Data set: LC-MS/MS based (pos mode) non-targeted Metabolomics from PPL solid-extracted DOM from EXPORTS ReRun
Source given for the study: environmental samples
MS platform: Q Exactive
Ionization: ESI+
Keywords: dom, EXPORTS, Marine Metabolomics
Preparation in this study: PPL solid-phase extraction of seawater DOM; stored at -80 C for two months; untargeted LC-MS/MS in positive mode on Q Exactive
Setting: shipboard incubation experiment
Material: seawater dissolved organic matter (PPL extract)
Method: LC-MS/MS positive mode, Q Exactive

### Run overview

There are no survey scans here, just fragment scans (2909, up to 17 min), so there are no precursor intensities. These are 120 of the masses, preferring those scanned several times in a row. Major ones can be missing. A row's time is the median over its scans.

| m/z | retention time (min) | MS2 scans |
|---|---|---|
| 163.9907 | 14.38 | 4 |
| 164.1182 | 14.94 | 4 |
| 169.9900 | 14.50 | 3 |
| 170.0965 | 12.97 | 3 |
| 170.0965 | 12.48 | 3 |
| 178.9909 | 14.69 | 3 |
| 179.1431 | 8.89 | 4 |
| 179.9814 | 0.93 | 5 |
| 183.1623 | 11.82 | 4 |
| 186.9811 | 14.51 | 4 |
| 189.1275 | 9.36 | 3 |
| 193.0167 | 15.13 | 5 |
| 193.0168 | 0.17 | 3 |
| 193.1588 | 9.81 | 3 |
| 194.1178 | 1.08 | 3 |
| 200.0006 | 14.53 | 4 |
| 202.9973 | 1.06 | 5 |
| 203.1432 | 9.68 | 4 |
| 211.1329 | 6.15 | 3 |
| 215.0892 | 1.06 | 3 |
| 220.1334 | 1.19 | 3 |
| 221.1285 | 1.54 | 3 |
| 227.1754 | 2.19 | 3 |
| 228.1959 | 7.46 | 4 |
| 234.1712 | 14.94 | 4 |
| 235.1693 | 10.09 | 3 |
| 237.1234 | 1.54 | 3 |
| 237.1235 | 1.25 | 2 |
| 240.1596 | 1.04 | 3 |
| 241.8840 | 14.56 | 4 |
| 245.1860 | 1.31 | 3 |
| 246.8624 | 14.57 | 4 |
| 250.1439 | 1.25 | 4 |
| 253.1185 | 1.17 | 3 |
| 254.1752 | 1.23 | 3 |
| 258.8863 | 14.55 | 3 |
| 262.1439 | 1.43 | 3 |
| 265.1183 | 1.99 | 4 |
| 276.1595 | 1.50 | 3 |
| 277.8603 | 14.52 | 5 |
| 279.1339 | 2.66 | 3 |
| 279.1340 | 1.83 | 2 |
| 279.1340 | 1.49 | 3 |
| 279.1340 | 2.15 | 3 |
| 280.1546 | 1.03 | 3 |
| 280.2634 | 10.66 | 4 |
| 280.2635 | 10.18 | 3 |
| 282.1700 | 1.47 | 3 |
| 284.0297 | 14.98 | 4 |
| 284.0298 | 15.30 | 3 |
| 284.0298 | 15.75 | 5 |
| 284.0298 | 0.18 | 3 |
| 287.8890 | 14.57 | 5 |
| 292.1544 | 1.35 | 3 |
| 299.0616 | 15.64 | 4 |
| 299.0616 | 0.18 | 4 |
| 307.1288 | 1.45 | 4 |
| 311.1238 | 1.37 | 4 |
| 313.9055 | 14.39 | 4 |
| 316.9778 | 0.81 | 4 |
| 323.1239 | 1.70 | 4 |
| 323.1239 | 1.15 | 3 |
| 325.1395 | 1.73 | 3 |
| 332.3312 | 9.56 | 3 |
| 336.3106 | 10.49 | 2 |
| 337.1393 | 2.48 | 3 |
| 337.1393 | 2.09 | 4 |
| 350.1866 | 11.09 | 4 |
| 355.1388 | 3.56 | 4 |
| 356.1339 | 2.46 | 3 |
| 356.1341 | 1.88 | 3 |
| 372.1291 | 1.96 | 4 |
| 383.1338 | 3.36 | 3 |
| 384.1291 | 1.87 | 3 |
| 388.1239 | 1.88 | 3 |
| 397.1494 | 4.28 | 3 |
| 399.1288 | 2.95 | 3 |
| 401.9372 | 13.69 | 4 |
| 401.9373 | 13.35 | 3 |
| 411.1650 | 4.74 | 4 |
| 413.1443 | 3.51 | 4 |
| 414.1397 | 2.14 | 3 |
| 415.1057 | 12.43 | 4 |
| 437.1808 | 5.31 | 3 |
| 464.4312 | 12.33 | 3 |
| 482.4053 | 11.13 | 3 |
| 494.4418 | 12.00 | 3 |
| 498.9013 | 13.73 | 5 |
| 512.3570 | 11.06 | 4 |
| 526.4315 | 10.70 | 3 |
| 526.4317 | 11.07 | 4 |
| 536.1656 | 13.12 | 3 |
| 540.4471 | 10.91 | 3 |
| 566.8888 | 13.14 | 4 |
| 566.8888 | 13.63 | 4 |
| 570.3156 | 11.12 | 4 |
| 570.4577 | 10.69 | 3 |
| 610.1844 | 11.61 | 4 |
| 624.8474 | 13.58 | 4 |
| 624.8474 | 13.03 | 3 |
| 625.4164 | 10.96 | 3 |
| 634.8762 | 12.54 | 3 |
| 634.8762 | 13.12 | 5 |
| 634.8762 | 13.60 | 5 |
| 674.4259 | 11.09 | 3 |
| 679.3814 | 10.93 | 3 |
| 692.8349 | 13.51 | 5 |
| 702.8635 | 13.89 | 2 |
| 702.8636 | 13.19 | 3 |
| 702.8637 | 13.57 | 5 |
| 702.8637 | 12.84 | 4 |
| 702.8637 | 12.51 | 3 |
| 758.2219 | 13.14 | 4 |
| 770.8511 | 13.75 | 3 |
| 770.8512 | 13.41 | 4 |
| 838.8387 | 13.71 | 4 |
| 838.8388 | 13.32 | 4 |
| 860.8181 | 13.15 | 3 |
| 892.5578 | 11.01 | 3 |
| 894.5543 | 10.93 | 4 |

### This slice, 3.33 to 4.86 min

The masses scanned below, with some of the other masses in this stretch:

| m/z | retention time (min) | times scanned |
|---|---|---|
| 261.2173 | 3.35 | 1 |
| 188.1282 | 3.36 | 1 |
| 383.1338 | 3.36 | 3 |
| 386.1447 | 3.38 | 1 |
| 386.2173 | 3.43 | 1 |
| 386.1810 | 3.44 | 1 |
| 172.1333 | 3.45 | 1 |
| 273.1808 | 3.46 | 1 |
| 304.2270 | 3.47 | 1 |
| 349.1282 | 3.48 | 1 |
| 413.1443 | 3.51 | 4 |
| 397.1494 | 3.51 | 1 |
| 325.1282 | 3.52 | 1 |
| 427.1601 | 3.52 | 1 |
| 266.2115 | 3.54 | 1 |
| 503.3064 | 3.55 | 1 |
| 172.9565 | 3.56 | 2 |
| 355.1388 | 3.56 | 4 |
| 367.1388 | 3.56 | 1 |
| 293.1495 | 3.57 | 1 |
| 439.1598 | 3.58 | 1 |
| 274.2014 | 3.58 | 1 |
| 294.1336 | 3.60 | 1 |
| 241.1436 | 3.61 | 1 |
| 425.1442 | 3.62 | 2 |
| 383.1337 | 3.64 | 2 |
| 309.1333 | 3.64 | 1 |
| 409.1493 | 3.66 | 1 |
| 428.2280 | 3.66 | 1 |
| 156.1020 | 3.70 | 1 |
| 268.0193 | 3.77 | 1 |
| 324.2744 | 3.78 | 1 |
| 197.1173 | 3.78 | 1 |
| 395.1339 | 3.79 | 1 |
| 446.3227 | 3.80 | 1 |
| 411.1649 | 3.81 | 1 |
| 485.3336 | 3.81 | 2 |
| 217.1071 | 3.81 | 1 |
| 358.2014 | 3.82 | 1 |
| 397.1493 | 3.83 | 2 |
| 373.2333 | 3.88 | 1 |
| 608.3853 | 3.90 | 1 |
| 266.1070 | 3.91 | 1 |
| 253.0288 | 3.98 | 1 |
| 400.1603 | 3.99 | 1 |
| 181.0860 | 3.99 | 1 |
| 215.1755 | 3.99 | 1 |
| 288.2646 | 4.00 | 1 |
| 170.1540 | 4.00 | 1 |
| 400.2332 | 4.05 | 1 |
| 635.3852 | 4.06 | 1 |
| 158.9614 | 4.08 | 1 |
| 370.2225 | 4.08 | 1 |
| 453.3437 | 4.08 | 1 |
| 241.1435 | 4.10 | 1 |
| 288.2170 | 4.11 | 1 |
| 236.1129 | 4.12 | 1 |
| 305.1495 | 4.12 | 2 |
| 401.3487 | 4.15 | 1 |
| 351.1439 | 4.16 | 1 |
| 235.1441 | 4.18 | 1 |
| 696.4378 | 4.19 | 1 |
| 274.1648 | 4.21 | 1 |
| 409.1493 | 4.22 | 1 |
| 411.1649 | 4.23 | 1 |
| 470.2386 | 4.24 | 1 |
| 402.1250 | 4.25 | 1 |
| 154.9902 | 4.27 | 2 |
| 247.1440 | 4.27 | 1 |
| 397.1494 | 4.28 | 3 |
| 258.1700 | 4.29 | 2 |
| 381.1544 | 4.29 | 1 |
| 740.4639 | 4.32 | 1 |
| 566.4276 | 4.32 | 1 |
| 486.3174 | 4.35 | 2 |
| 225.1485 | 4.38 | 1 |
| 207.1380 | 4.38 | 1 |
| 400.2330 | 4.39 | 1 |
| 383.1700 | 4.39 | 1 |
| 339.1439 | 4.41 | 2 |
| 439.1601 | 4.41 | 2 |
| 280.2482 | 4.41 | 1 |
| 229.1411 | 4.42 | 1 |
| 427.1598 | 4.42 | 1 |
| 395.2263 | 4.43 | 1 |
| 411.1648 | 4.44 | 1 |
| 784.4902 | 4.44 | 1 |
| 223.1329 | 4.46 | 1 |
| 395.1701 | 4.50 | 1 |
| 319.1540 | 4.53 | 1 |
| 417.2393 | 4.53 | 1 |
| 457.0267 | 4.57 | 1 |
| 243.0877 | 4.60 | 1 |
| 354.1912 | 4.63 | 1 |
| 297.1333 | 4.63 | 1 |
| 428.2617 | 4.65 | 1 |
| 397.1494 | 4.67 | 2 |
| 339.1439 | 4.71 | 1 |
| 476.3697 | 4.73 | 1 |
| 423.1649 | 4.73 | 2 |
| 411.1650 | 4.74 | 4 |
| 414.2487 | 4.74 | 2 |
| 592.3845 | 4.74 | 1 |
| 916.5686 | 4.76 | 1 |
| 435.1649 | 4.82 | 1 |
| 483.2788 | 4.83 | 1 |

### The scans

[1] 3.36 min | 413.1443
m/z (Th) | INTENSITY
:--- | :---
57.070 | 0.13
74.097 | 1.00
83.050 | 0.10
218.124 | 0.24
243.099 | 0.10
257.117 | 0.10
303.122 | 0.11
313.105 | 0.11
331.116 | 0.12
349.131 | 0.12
Ion formula C19H25O10+; adduct and structure open. A better scan would help confirm this. Much of the strong signal is not assigned to this ion.

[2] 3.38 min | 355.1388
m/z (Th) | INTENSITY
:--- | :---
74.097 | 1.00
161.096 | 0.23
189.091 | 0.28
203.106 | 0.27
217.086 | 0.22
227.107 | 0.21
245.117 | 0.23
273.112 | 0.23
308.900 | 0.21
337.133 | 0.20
Likely formula C17H22O8 ([M+H]+, ion C17H23O8+).
Annotated peaks:
  m/z 161.096 C11H13O+
  m/z 189.091 C12H13O2+
  m/z 217.086 C13H13O3+
  m/z 227.107 C15H15O2+
  m/z 245.117 C15H17O3+
  m/z 273.112 C16H17O4+

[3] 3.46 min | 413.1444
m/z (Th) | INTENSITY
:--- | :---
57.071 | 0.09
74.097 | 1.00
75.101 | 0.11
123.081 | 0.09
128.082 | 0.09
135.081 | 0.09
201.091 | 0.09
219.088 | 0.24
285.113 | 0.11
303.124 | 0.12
Ion formula C19H25O10+; adduct and structure open. A better scan would help confirm this. Much of the strong signal is not assigned to this ion.

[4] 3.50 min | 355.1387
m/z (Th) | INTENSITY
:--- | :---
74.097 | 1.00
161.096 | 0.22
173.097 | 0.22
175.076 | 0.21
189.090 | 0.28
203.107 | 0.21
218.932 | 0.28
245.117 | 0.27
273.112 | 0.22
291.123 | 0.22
Likely formula C17H22O8 ([M+H]+, ion C17H23O8+).
Annotated peaks:
  m/z 161.096 C11H13O+
  m/z 173.097 C12H13O+
  m/z 175.076 C11H11O2+
  m/z 203.107 C13H15O2+
  m/z 245.117 C15H17O3+
  m/z 291.123 C16H19O5+ (loss of CH2O2 + H2O)

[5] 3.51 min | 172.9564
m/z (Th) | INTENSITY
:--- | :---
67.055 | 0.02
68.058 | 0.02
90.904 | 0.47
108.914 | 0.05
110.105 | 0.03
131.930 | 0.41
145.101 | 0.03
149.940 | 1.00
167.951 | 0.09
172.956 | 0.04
Likely inorganic or metal-containing ion.

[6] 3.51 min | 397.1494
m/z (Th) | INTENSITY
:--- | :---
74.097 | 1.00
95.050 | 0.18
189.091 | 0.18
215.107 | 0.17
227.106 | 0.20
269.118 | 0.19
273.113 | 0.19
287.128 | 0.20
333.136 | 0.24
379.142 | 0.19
Likely formula C19H24O9 ([M+H]+, ion C19H25O9+).
Annotated peaks:
  m/z 95.050 C6H7O+
  m/z 189.091 C12H13O2+
  m/z 215.107 C14H15O2+
  m/z 227.106 C15H15O2+
  m/z 269.118 C17H17O3+
  m/z 273.113 C16H17O4+
  m/z 287.128 C17H19O4+

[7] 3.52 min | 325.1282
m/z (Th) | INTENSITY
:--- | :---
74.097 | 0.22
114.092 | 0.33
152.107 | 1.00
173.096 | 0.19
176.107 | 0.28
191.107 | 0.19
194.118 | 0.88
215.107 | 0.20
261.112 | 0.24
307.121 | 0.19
Likely formula C16H20O7 ([M+H]+, ion C16H21O7+).

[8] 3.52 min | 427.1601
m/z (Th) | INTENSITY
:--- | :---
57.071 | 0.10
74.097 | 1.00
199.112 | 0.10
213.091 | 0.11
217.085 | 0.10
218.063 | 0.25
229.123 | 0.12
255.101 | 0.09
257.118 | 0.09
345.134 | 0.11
Tentative composition C20H27O10+. This ion alone may not settle the call. Much of the strong signal is not assigned to this ion.

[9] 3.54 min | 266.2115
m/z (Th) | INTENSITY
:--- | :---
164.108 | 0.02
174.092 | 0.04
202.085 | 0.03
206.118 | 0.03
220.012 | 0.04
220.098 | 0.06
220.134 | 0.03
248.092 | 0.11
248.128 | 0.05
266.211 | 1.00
Tentative composition C16H28NO2+.

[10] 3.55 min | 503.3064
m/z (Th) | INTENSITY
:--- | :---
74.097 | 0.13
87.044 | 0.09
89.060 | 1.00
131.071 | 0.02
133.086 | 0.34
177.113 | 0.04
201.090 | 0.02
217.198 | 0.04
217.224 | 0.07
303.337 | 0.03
Likely undecaethylene glycol, OCCOCCOCCOCCOCCOCCOCCOCCOCCOCCOCCO (C22H46O12, [M+H]+). Class: Organooxygen compounds.
Annotated peaks:
  m/z 87.044 C4H7O2+
  m/z 89.060 C4H9O2+ (*CCOCCO)
  m/z 133.086 C6H13O3+ (*CCOCCOCCO)
  m/z 177.113 C8H17O4+ (*CCOCCOCCOCCO)
Possible structures for C22H46O12 [M+H]+ (probability):
  undecaethylene glycol, OCCOCCOCCOCCOCCOCCOCCOCCOCCOCCOCCO, p=0.84
  none of these, p=0.16

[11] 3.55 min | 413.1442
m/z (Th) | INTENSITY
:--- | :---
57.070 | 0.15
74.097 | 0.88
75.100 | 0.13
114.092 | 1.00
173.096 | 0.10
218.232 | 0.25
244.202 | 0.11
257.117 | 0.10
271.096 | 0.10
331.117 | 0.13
Ion formula C19H25O10+; adduct and structure open. A better scan would help confirm this. Much of the strong signal is not assigned to this ion.

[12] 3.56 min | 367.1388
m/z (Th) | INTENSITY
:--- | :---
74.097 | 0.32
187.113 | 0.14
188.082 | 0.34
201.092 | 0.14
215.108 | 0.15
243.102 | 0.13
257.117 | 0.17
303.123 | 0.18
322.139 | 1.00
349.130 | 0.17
Likely formula C18H22O8 ([M+H]+, ion C18H23O8+).

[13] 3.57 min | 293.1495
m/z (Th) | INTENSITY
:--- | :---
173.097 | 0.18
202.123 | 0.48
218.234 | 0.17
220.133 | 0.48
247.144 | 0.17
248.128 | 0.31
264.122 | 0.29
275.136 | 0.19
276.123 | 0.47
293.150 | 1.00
Tentative composition C15H21N2O4+.
Annotated peaks:
  m/z 173.097 C12H13O+
  m/z 202.123 C13H16NO+ (loss of C2H5NO3)
  m/z 220.133 C13H18NO2+ (loss of C2H3NO2)
  m/z 247.144 C14H19N2O2+ (loss of CH2O2)
  m/z 248.128 C14H18NO3+ (loss of CH3NO)
  m/z 276.123 C15H18NO4+ (loss of NH3)
  m/z 293.150 C15H21N2O4+ precursor

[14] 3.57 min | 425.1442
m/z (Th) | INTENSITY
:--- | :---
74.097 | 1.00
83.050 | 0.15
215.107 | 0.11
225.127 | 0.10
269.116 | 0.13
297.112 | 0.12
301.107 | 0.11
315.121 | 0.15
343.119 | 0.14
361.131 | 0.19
Tentative composition C20H25O10+.

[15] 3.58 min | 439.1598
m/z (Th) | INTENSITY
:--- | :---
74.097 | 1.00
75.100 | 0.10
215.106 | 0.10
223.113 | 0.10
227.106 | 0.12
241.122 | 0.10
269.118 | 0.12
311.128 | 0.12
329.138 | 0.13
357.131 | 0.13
Tentative composition C21H27O10+. Much of the strong signal is not assigned to this ion.

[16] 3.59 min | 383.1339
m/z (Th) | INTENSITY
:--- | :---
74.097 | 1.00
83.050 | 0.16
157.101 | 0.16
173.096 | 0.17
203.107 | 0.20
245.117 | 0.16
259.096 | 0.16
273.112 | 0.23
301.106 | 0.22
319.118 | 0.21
Likely formula C18H22O9 ([M+H]+, ion C18H23O9+).
Annotated peaks:
  m/z 83.050 C5H7O+
  m/z 157.101 C12H13+
  m/z 173.096 C12H13O+
  m/z 203.107 C13H15O2+
  m/z 319.118 C17H19O6+ (loss of CH2O2 + H2O)

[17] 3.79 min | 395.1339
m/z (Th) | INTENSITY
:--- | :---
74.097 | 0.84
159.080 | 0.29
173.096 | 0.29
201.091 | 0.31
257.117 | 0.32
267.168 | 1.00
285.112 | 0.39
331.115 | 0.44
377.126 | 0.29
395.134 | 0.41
Likely formula C19H22O9 ([M+H]+, ion C19H23O9+).
Annotated peaks:
  m/z 159.080 C11H11O+
  m/z 173.096 C12H13O+
  m/z 201.091 C13H13O2+
  m/z 257.117 C16H17O3+
  m/z 285.112 C17H17O4+
  m/z 395.134 C19H23O9+ precursor

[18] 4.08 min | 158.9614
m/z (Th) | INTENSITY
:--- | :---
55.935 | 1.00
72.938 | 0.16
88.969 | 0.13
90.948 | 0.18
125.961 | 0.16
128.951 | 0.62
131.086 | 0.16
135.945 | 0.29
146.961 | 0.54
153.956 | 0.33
Likely salt cluster ion.

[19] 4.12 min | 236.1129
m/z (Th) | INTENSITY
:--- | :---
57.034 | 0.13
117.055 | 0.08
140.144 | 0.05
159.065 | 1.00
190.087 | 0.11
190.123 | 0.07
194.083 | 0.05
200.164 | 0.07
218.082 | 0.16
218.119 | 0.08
Likely triacetin, CC(=O)OCC(COC(C)=O)OC(C)=O (C9H14O6, [M+NH4]+). Class: Glycerolipids.
Annotated peaks:
  m/z 57.034 C3H5O+
  m/z 117.055 C5H9O3+
  m/z 159.065 C7H11O4+ (loss of C2H7NO2)
Possible structures for C9H14O6 [M+NH4]+ (probability):
  triacetin, CC(=O)OCC(COC(C)=O)OC(C)=O, p=0.83
  none of these, p=0.17

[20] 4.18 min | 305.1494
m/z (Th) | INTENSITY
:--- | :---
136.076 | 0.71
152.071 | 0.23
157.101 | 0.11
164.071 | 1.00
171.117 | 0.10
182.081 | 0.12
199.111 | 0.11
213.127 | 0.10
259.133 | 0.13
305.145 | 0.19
Tentative composition C16H21N2O4+. The call may need more than this one scan.
Annotated peaks:
  m/z 136.076 C8H10NO+
  m/z 152.071 C8H10NO2+
  m/z 157.101 C12H13+
  m/z 164.071 C9H10NO2+
  m/z 171.117 C13H15+
  m/z 182.081 C9H12NO3+
  m/z 199.111 C14H15O+
  m/z 213.127 C15H17O+ (loss of CH4N2O3)

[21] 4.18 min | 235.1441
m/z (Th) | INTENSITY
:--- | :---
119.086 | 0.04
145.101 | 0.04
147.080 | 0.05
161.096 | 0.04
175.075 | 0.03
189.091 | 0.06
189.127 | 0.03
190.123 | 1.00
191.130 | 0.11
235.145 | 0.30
Likely formula C13H18N2O2 ([M+H]+, ion C13H19N2O2+).
Annotated peaks:
  m/z 119.086 C9H11+
  m/z 145.101 C11H13+ (loss of C2H6N2O2)
  m/z 147.080 C10H11O+ (loss of C3H8N2O)
  m/z 161.096 C11H13O+ (loss of C2H6N2O)
  m/z 189.091 C12H13O2+ (loss of CH6N2)
  m/z 190.123 C12H16NO+ (loss of CH3NO)
  m/z 191.130 C12H17NO+•
  m/z 235.145 C13H19N2O2+ precursor

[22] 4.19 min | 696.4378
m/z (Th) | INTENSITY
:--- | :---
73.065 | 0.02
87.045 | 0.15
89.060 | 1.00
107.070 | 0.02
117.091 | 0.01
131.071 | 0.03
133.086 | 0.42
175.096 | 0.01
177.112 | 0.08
Likely HO-PEG15-OH, OCCOCCOCCOCCOCCOCCOCCOCCOCCOCCOCCOCCOCCOCCOCCO (C30H62O16, [M+NH4]+). Class: Organooxygen compounds.
Annotated peaks:
  m/z 87.045 C4H7O2+
  m/z 89.060 C4H9O2+ (*CCOCCO)
  m/z 133.086 C6H13O3+ (*CCOCCOCCO)
  m/z 177.112 C8H17O4+ (*CCOCCOCCOCCO)
Possible structures for C30H62O16 [M+NH4]+ (probability):
  HO-PEG15-OH, OCCOCCOCCOCCOCCOCCOCCOCCOCCOCCOCCOCCOCCOCCOCCO, p=0.89
  none of these, p=0.11

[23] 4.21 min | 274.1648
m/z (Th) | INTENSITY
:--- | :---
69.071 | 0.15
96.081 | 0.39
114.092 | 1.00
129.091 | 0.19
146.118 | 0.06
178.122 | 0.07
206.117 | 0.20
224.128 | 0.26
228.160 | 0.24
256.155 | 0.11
[M+H]+ of C13H23NO5; best candidate, uncertain: 6-[(6-methoxy-6-oxohexyl)amino]-6-oxohexanoic acid, COC(=O)CCCCCNC(=O)CCCCC(=O)O. Class: Fatty Acyls.
Annotated peaks:
  m/z 69.071 C5H9+
  m/z 96.081 C6H10N+
  m/z 114.092 C6H12NO+
  m/z 129.091 C7H13O2+
  m/z 146.118 C7H16NO2+
  m/z 178.122 C11H16NO+
  m/z 206.117 C12H16NO2+
  m/z 224.128 C12H18NO3+
  m/z 228.160 C12H22NO3+ (loss of CH2O2)
  m/z 256.155 C13H22NO4+ (loss of H2O)
Possible structures for C13H23NO5 [M+H]+ (probability):
  6-[(6-methoxy-6-oxohexyl)amino]-6-oxohexanoic acid, COC(=O)CCCCCNC(=O)CCCCC(=O)O, p=0.67
  none of these, p=0.33

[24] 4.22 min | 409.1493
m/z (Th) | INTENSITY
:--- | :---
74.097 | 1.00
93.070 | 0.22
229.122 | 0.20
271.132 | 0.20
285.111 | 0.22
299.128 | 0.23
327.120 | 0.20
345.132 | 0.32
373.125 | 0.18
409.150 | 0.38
Likely formula C20H24O9 ([M+H]+, ion C20H25O9+).
Annotated peaks:
  m/z 93.070 C7H9+
  m/z 229.122 C15H17O2+
  m/z 299.128 C18H19O4+
  m/z 409.150 C20H25O9+ precursor
Possible structures for C20H24O9 [M+H]+ (probability):
  Eurycomanone, C=C1C(O)C2(O)OCC34C(CC5C(C)=CC(=O)C(O)C5(C)C23)OC(=O)C(O)C14O, p=0.20
  CC1=CC(=O)C(O)C2(C)C1CC1OC(=O)C(O)C3(O)C(C)C4(O)C(=O)OCC13C42, p=0.11
  CC1C(=O)OC2C(O)C34C5CC(C(C)(C)C)C36CC(=O)OC6OC4(C(=O)O5)C12O, p=0.07
  CC1C(=O)OC2CC34C5OC(=O)C3(OC3OC(=O)C(O)C34C(C(C)(C)C)C5O)C21, p=0.04
  none of these, p=0.58

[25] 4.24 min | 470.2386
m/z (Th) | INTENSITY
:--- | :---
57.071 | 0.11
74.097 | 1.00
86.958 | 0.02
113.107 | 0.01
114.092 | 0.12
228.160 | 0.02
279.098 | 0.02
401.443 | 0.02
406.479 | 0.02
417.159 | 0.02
Tentative formulas, best first: C23H36NO9+ 0.62. Fragments with one fitting formula: 114.092 C6H12NO+, 74.097 C4H12N+.

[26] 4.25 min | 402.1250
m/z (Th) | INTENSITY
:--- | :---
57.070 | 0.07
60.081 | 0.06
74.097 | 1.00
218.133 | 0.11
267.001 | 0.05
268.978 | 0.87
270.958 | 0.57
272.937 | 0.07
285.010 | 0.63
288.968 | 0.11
Fragments with one fitting formula: 74.097 C4H12N+, 60.081 C3H10N+, 57.070 C4H9+.

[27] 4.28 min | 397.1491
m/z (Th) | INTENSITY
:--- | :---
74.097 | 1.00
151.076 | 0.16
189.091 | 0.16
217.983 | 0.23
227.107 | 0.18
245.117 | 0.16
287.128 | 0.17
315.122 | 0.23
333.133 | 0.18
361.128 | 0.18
Tentative composition C19H25O9+.
Annotated peaks:
  m/z 151.076 C9H11O2+
  m/z 189.091 C12H13O2+
  m/z 227.107 C15H15O2+
  m/z 245.117 C15H17O3+
  m/z 287.128 C17H19O4+
  m/z 361.128 C19H21O7+ (loss of 2 H2O)
Possible structures for C19H24O9 [M+H]+ (probability):
  Hirsutolide, CC(=O)OCC1=C2C(=CC3(C)CCC(O)(O3)C(C)(O)CC2OC(C)=O)OC1=O, p=0.19
  none of these, p=0.81

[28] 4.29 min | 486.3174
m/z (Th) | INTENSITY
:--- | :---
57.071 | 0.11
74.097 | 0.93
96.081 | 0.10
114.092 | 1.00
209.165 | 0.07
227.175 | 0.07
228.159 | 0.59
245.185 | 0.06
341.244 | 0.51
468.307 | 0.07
[M+H]+ of C24H43N3O7; best candidate, uncertain: O=C(O)CCCCCNC(=O)CCCCCNC(=O)CCCCCNC(=O)CCCCC(=O)O.
Annotated peaks:
  m/z 57.071 C4H9+
  m/z 74.097 C4H12N+
  m/z 96.081 C6H10N+
  m/z 114.092 C6H12NO+
  m/z 209.165 C12H21N2O+
  m/z 227.175 C12H23N2O2+
  m/z 228.159 C12H22NO3+
  m/z 341.244 C18H33N2O4+
  m/z 468.307 C24H42N3O6+ (loss of H2O)
Possible structures for C24H43N3O7 [M+H]+ (probability):
  O=C(O)CCCCCNC(=O)CCCCCNC(=O)CCCCCNC(=O)CCCCC(=O)O, p=0.63
  none of these, p=0.37

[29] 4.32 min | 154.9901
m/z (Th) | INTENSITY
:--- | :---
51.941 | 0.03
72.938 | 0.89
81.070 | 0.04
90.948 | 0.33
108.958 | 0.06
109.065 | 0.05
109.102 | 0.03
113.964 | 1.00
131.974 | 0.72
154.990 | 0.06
Likely inorganic or metal-containing ion.

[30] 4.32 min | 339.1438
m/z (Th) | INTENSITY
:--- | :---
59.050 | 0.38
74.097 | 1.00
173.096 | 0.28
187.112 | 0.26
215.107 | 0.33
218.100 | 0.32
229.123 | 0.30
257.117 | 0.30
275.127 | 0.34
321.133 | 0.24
Likely formula C17H22O7 ([M+H]+, ion C17H23O7+).
Annotated peaks:
  m/z 59.050 C3H7O+
  m/z 173.096 C12H13O+
  m/z 187.112 C13H15O+
  m/z 215.107 C14H15O2+
  m/z 229.123 C15H17O2+
  m/z 257.117 C16H17O3+
  m/z 321.133 C17H21O6+ (loss of H2O)

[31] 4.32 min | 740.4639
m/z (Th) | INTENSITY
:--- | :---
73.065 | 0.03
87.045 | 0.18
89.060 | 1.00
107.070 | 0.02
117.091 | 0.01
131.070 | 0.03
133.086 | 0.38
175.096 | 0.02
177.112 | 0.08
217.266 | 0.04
Likely HO-PEG16-OH, OCCOCCOCCOCCOCCOCCOCCOCCOCCOCCOCCOCCOCCOCCOCCOCCO (C32H66O17, [M+NH4]+). Class: Organooxygen compounds.
Annotated peaks:
  m/z 87.045 C4H7O2+
  m/z 89.060 C4H9O2+ (*CCOCCO)
  m/z 133.086 C6H13O3+ (*CCOCCOCCO)
  m/z 177.112 C8H17O4+ (*CCOCCOCCOCCO)
Possible structures for C32H66O17 [M+NH4]+ (probability):
  HO-PEG16-OH, OCCOCCOCCOCCOCCOCCOCCOCCOCCOCCOCCOCCOCCOCCOCCOCCO, p=0.84
  none of these, p=0.16

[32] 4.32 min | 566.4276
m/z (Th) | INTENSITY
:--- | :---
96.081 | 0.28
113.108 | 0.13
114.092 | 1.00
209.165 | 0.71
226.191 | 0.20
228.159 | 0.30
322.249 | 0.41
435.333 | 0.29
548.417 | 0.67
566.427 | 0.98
[M+H]+ of C30H55N5O5; best candidate, uncertain: O=C1CCCCCNC(=O)CCCCCNC(=O)CCCCCNC(=O)CCCCCNC(=O)CCCCCN1.
Annotated peaks:
  m/z 96.081 C6H10N+
  m/z 113.108 C6H13N2+
  m/z 114.092 C6H12NO+
  m/z 209.165 C12H21N2O+
  m/z 226.191 C12H24N3O+
  m/z 228.159 C12H22NO3+
  m/z 435.333 C24H43N4O3+
  m/z 566.427 C30H56N5O5+ precursor
Possible structures for C30H55N5O5 [M+H]+ (probability):
  O=C1CCCCCNC(=O)CCCCCNC(=O)CCCCCNC(=O)CCCCCNC(=O)CCCCCN1, p=0.58
  none of these, p=0.42

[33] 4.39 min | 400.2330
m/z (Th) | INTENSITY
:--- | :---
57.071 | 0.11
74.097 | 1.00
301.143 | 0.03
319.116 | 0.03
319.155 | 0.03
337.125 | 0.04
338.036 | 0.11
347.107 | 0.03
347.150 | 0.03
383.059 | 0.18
Tentative composition C20H34NO7+. This ion alone may not settle the call.
Annotated peaks:
  m/z 57.071 C4H9+
  m/z 74.097 C4H12N+

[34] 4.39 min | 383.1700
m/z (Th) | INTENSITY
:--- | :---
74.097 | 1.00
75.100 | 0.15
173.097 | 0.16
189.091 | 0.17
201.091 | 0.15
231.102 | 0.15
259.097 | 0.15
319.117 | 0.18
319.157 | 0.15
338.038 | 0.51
Tentative composition C19H27O8+.
Annotated peaks:
  m/z 173.097 C12H13O+
  m/z 189.091 C12H13O2+
  m/z 201.091 C13H13O2+
  m/z 231.102 C14H15O3+

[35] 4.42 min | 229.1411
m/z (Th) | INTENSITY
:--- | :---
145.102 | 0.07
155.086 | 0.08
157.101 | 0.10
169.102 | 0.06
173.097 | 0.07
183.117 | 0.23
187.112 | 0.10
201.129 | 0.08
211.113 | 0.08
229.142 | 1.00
Ion formula C10H22NaO4+; adduct and structure open. This ion alone may not settle the call.

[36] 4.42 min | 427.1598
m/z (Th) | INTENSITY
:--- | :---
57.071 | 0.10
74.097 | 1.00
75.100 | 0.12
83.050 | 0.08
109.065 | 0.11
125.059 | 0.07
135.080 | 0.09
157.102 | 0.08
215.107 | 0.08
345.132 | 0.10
Ion formula C20H27O10+; adduct and structure open. A better scan would help confirm this. Much of the strong signal is not assigned to this ion.

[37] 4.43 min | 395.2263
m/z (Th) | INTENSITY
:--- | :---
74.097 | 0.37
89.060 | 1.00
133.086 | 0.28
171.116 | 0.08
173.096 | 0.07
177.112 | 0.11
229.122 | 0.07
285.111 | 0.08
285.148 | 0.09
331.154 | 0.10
Tentative composition C17H32N4NaO5+. The call may need more than this one scan.
Annotated peaks:
  m/z 74.097 C4H12N+
  m/z 171.116 C13H15+
  m/z 173.096 C12H13O+

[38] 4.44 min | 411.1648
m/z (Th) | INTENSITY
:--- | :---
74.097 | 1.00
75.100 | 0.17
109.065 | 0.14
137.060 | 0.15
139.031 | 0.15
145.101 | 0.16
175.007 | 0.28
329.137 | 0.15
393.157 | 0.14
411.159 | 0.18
Likely formula C20H26O9 ([M+H]+, ion C20H27O9+).
Annotated peaks:
  m/z 109.065 C7H9O+
  m/z 137.060 C8H9O2+
  m/z 145.101 C11H13+
Possible structures for C20H26O9 [M+H]+ (probability):
  13,21-dihydroeurycomanone, CC1=CC(=O)C(O)C2(C)C1CC1OC(=O)C(O)C3(O)C(C)C(O)C4(O)OCC13C42, p=0.21
  none of these, p=0.79

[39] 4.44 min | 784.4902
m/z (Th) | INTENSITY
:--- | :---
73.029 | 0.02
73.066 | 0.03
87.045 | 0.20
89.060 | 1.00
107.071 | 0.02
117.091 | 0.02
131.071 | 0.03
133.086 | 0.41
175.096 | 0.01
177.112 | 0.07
Likely HO-PEG17-OH, OCCOCCOCCOCCOCCOCCOCCOCCOCCOCCOCCOCCOCCOCCOCCOCCOCCO (C34H70O18, [M+NH4]+). Class: Organooxygen compounds.
Annotated peaks:
  m/z 87.045 C4H7O2+
  m/z 89.060 C4H9O2+ (*CCOCCO)
  m/z 133.086 C6H13O3+ (*CCOCCOCCO)
  m/z 177.112 C8H17O4+ (*CCOCCOCCOCCO)
Possible structures for C34H70O18 [M+NH4]+ (probability):
  HO-PEG17-OH, OCCOCCOCCOCCOCCOCCOCCOCCOCCOCCOCCOCCOCCOCCOCCOCCOCCO, p=0.87
  none of these, p=0.13

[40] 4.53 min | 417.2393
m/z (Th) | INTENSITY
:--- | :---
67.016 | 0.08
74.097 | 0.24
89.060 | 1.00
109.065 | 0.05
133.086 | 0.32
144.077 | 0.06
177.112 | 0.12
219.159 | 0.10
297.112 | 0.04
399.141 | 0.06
Fragments with one fitting formula: 133.086 C6H13O3+, 89.060 C4H9O2+.

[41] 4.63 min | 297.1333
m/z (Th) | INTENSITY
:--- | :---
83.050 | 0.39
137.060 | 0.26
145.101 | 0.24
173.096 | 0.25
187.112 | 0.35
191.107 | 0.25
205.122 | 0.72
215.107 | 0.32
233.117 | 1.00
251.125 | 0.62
Likely formula C15H20O6 ([M+H]+, ion C15H21O6+).
Annotated peaks:
  m/z 83.050 C5H7O+
  m/z 137.060 C8H9O2+
  m/z 145.101 C11H13+
  m/z 173.096 C12H13O+
  m/z 187.112 C13H15O+
  m/z 191.107 C12H15O2+
  m/z 205.122 C13H17O2+ (loss of C2H4O4)
  m/z 215.107 C14H15O2+

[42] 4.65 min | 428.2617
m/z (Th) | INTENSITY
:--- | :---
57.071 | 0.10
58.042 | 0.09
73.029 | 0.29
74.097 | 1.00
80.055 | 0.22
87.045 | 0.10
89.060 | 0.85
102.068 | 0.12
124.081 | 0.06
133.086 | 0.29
Tentative formulas, best first: C20H39NNaO7+ 0.18. Fragments with one fitting formula: 133.086 C6H13O3+, 89.060 C4H9O2+, 87.045 C4H7O2+, 74.097 C4H12N+, 73.029 C3H5O2+.

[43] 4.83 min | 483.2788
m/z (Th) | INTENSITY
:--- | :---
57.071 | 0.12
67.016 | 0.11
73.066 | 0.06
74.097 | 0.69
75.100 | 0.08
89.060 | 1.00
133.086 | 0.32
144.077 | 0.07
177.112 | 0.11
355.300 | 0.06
Fragments with one fitting formula: 144.077 C5H10N3O2+, 133.086 C6H13O3+, 89.060 C4H9O2+, 74.097 C4H12N+.

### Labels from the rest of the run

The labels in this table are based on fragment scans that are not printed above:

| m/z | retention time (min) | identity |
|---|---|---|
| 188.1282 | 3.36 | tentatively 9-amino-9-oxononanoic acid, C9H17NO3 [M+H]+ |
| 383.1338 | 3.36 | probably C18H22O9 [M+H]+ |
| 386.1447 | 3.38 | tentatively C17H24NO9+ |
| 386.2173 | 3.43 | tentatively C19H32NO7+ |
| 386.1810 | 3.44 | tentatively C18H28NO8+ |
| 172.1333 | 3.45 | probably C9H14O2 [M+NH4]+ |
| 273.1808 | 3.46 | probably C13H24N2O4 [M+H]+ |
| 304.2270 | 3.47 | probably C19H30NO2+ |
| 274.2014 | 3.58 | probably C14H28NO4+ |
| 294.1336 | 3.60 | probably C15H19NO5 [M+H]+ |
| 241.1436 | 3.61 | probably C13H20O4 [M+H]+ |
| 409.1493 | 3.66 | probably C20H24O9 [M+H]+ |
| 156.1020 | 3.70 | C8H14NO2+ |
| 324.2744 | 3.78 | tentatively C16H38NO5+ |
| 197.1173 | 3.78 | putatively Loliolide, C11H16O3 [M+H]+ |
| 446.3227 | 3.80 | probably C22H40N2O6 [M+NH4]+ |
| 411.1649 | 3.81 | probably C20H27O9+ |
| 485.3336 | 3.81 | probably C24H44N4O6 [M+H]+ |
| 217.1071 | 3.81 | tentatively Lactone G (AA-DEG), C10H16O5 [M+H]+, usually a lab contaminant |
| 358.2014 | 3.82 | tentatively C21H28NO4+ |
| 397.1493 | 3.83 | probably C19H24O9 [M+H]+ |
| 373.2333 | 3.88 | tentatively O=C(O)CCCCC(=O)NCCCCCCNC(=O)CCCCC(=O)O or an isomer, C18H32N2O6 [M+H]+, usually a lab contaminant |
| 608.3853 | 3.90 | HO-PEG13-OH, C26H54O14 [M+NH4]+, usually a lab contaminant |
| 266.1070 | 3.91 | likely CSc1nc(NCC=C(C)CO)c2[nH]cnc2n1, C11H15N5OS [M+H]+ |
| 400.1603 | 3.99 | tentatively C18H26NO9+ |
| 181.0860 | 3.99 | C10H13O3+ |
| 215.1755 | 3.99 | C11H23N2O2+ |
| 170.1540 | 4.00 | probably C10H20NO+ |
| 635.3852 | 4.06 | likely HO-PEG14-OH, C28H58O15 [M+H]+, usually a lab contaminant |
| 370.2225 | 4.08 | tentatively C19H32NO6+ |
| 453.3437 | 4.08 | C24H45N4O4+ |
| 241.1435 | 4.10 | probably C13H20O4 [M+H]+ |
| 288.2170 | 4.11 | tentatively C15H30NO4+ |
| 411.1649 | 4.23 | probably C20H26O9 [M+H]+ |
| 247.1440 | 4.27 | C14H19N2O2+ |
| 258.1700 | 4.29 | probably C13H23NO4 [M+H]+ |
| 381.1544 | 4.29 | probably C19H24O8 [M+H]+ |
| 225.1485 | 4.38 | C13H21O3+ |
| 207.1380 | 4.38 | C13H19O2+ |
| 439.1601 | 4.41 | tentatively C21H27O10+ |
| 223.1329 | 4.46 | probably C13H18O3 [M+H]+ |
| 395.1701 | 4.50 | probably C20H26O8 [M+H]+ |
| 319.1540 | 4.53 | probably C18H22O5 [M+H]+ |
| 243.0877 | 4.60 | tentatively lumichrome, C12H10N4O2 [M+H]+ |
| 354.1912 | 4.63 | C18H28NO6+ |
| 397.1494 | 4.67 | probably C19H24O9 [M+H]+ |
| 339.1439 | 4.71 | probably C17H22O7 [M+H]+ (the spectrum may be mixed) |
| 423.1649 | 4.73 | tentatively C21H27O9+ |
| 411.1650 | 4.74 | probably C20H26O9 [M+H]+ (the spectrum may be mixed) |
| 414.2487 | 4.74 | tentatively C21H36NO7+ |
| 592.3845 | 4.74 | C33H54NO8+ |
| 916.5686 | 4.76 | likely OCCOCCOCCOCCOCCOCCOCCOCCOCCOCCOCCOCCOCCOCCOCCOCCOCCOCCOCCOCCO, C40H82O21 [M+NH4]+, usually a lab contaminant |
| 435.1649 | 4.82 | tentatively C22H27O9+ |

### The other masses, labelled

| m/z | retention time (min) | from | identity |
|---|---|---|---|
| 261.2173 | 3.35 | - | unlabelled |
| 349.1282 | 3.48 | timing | probably [M+H-H2O]+ of the molecule that gives 367.1388 (C18H22O8) |
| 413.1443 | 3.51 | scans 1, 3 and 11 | probably C19H25O10+ (the spectrum may be mixed) |
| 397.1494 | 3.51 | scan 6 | probably C19H24O9 [M+H]+ |
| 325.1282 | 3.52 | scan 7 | probably C16H20O7 [M+H]+ |
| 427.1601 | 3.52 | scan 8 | tentatively C20H27O10+ (the spectrum may be mixed) |
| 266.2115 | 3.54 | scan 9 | tentatively C16H28NO2+ |
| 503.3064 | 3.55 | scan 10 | likely undecaethylene glycol, C22H46O12 [M+H]+, usually a lab contaminant |
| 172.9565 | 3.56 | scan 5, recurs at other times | probably an inorganic or metal-containing ion (perhaps background, or a peak's tail) |
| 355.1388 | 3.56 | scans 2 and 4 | probably C17H22O8 [M+H]+ |
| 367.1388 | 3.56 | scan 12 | probably C18H22O8 [M+H]+ |
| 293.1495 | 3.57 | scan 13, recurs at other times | tentatively C15H21N2O4+ (perhaps background, or a peak's tail) |
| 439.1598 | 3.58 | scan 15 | tentatively C21H27O10+ (the spectrum may be mixed) |
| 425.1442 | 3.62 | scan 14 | tentatively C20H25O10+ |
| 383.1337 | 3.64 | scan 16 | probably C18H22O9 [M+H]+ |
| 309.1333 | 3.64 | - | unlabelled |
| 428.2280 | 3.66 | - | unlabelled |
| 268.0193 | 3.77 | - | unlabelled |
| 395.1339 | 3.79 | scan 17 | probably C19H22O9 [M+H]+ |
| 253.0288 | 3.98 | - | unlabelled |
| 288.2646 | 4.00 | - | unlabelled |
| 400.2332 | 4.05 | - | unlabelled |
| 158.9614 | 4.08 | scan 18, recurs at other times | probably a salt cluster ion (perhaps background, or a peak's tail) |
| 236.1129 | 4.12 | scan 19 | likely triacetin, C9H14O6 [M+NH4]+ |
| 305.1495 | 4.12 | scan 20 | tentatively C16H21N2O4+ |
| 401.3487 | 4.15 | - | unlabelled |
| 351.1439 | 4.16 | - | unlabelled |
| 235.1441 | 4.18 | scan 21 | probably C13H18N2O2 [M+H]+ |
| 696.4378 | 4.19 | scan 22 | likely HO-PEG15-OH, C30H62O16 [M+NH4]+, usually a lab contaminant |
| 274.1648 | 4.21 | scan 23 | tentatively 6-[(6-methoxy-6-oxohexyl)amino]-6-oxohexanoic acid, C13H23NO5 [M+H]+, usually a lab contaminant |
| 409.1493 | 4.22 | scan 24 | probably C20H24O9 [M+H]+ |
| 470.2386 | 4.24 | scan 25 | unlabelled |
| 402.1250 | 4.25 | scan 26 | unlabelled |
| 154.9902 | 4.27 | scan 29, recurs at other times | probably an inorganic or metal-containing ion (perhaps background, or a peak's tail) |
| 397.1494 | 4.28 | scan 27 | tentatively C19H25O9+ |
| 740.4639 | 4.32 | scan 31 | likely HO-PEG16-OH, C32H66O17 [M+NH4]+, usually a lab contaminant |
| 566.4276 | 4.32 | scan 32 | tentatively O=C1CCCCCNC(=O)CCCCCNC(=O)CCCCCNC(=O)CCCCCNC(=O)CCCCCN1, C30H55N5O5 [M+H]+, usually a lab contaminant |
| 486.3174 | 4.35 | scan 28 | tentatively O=C(O)CCCCCNC(=O)CCCCCNC(=O)CCCCCNC(=O)CCCCC(=O)O, C24H43N3O7 [M+H]+, usually a lab contaminant |
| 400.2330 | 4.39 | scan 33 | tentatively C20H34NO7+ |
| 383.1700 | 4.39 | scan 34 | tentatively C19H27O8+ |
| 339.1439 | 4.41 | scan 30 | probably C17H22O7 [M+H]+ |
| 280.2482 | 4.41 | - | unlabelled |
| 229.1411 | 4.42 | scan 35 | probably C10H22NaO4+ |
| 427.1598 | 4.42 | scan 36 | probably C20H27O10+ (the spectrum may be mixed) |
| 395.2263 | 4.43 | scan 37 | tentatively C17H32N4NaO5+ |
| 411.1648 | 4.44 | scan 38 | probably C20H26O9 [M+H]+ |
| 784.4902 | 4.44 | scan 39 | likely HO-PEG17-OH, C34H70O18 [M+NH4]+, usually a lab contaminant |
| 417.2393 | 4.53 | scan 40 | unlabelled |
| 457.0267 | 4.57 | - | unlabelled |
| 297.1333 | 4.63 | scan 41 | probably C15H20O6 [M+H]+ |
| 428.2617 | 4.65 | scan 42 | unlabelled |
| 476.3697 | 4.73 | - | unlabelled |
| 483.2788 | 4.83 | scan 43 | unlabelled |

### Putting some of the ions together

- At 3.56 min, 2 masses probably come from one molecule, C18H22O8: 367.1388 [M+H]+ and 349.1282 [M+H-H2O]+.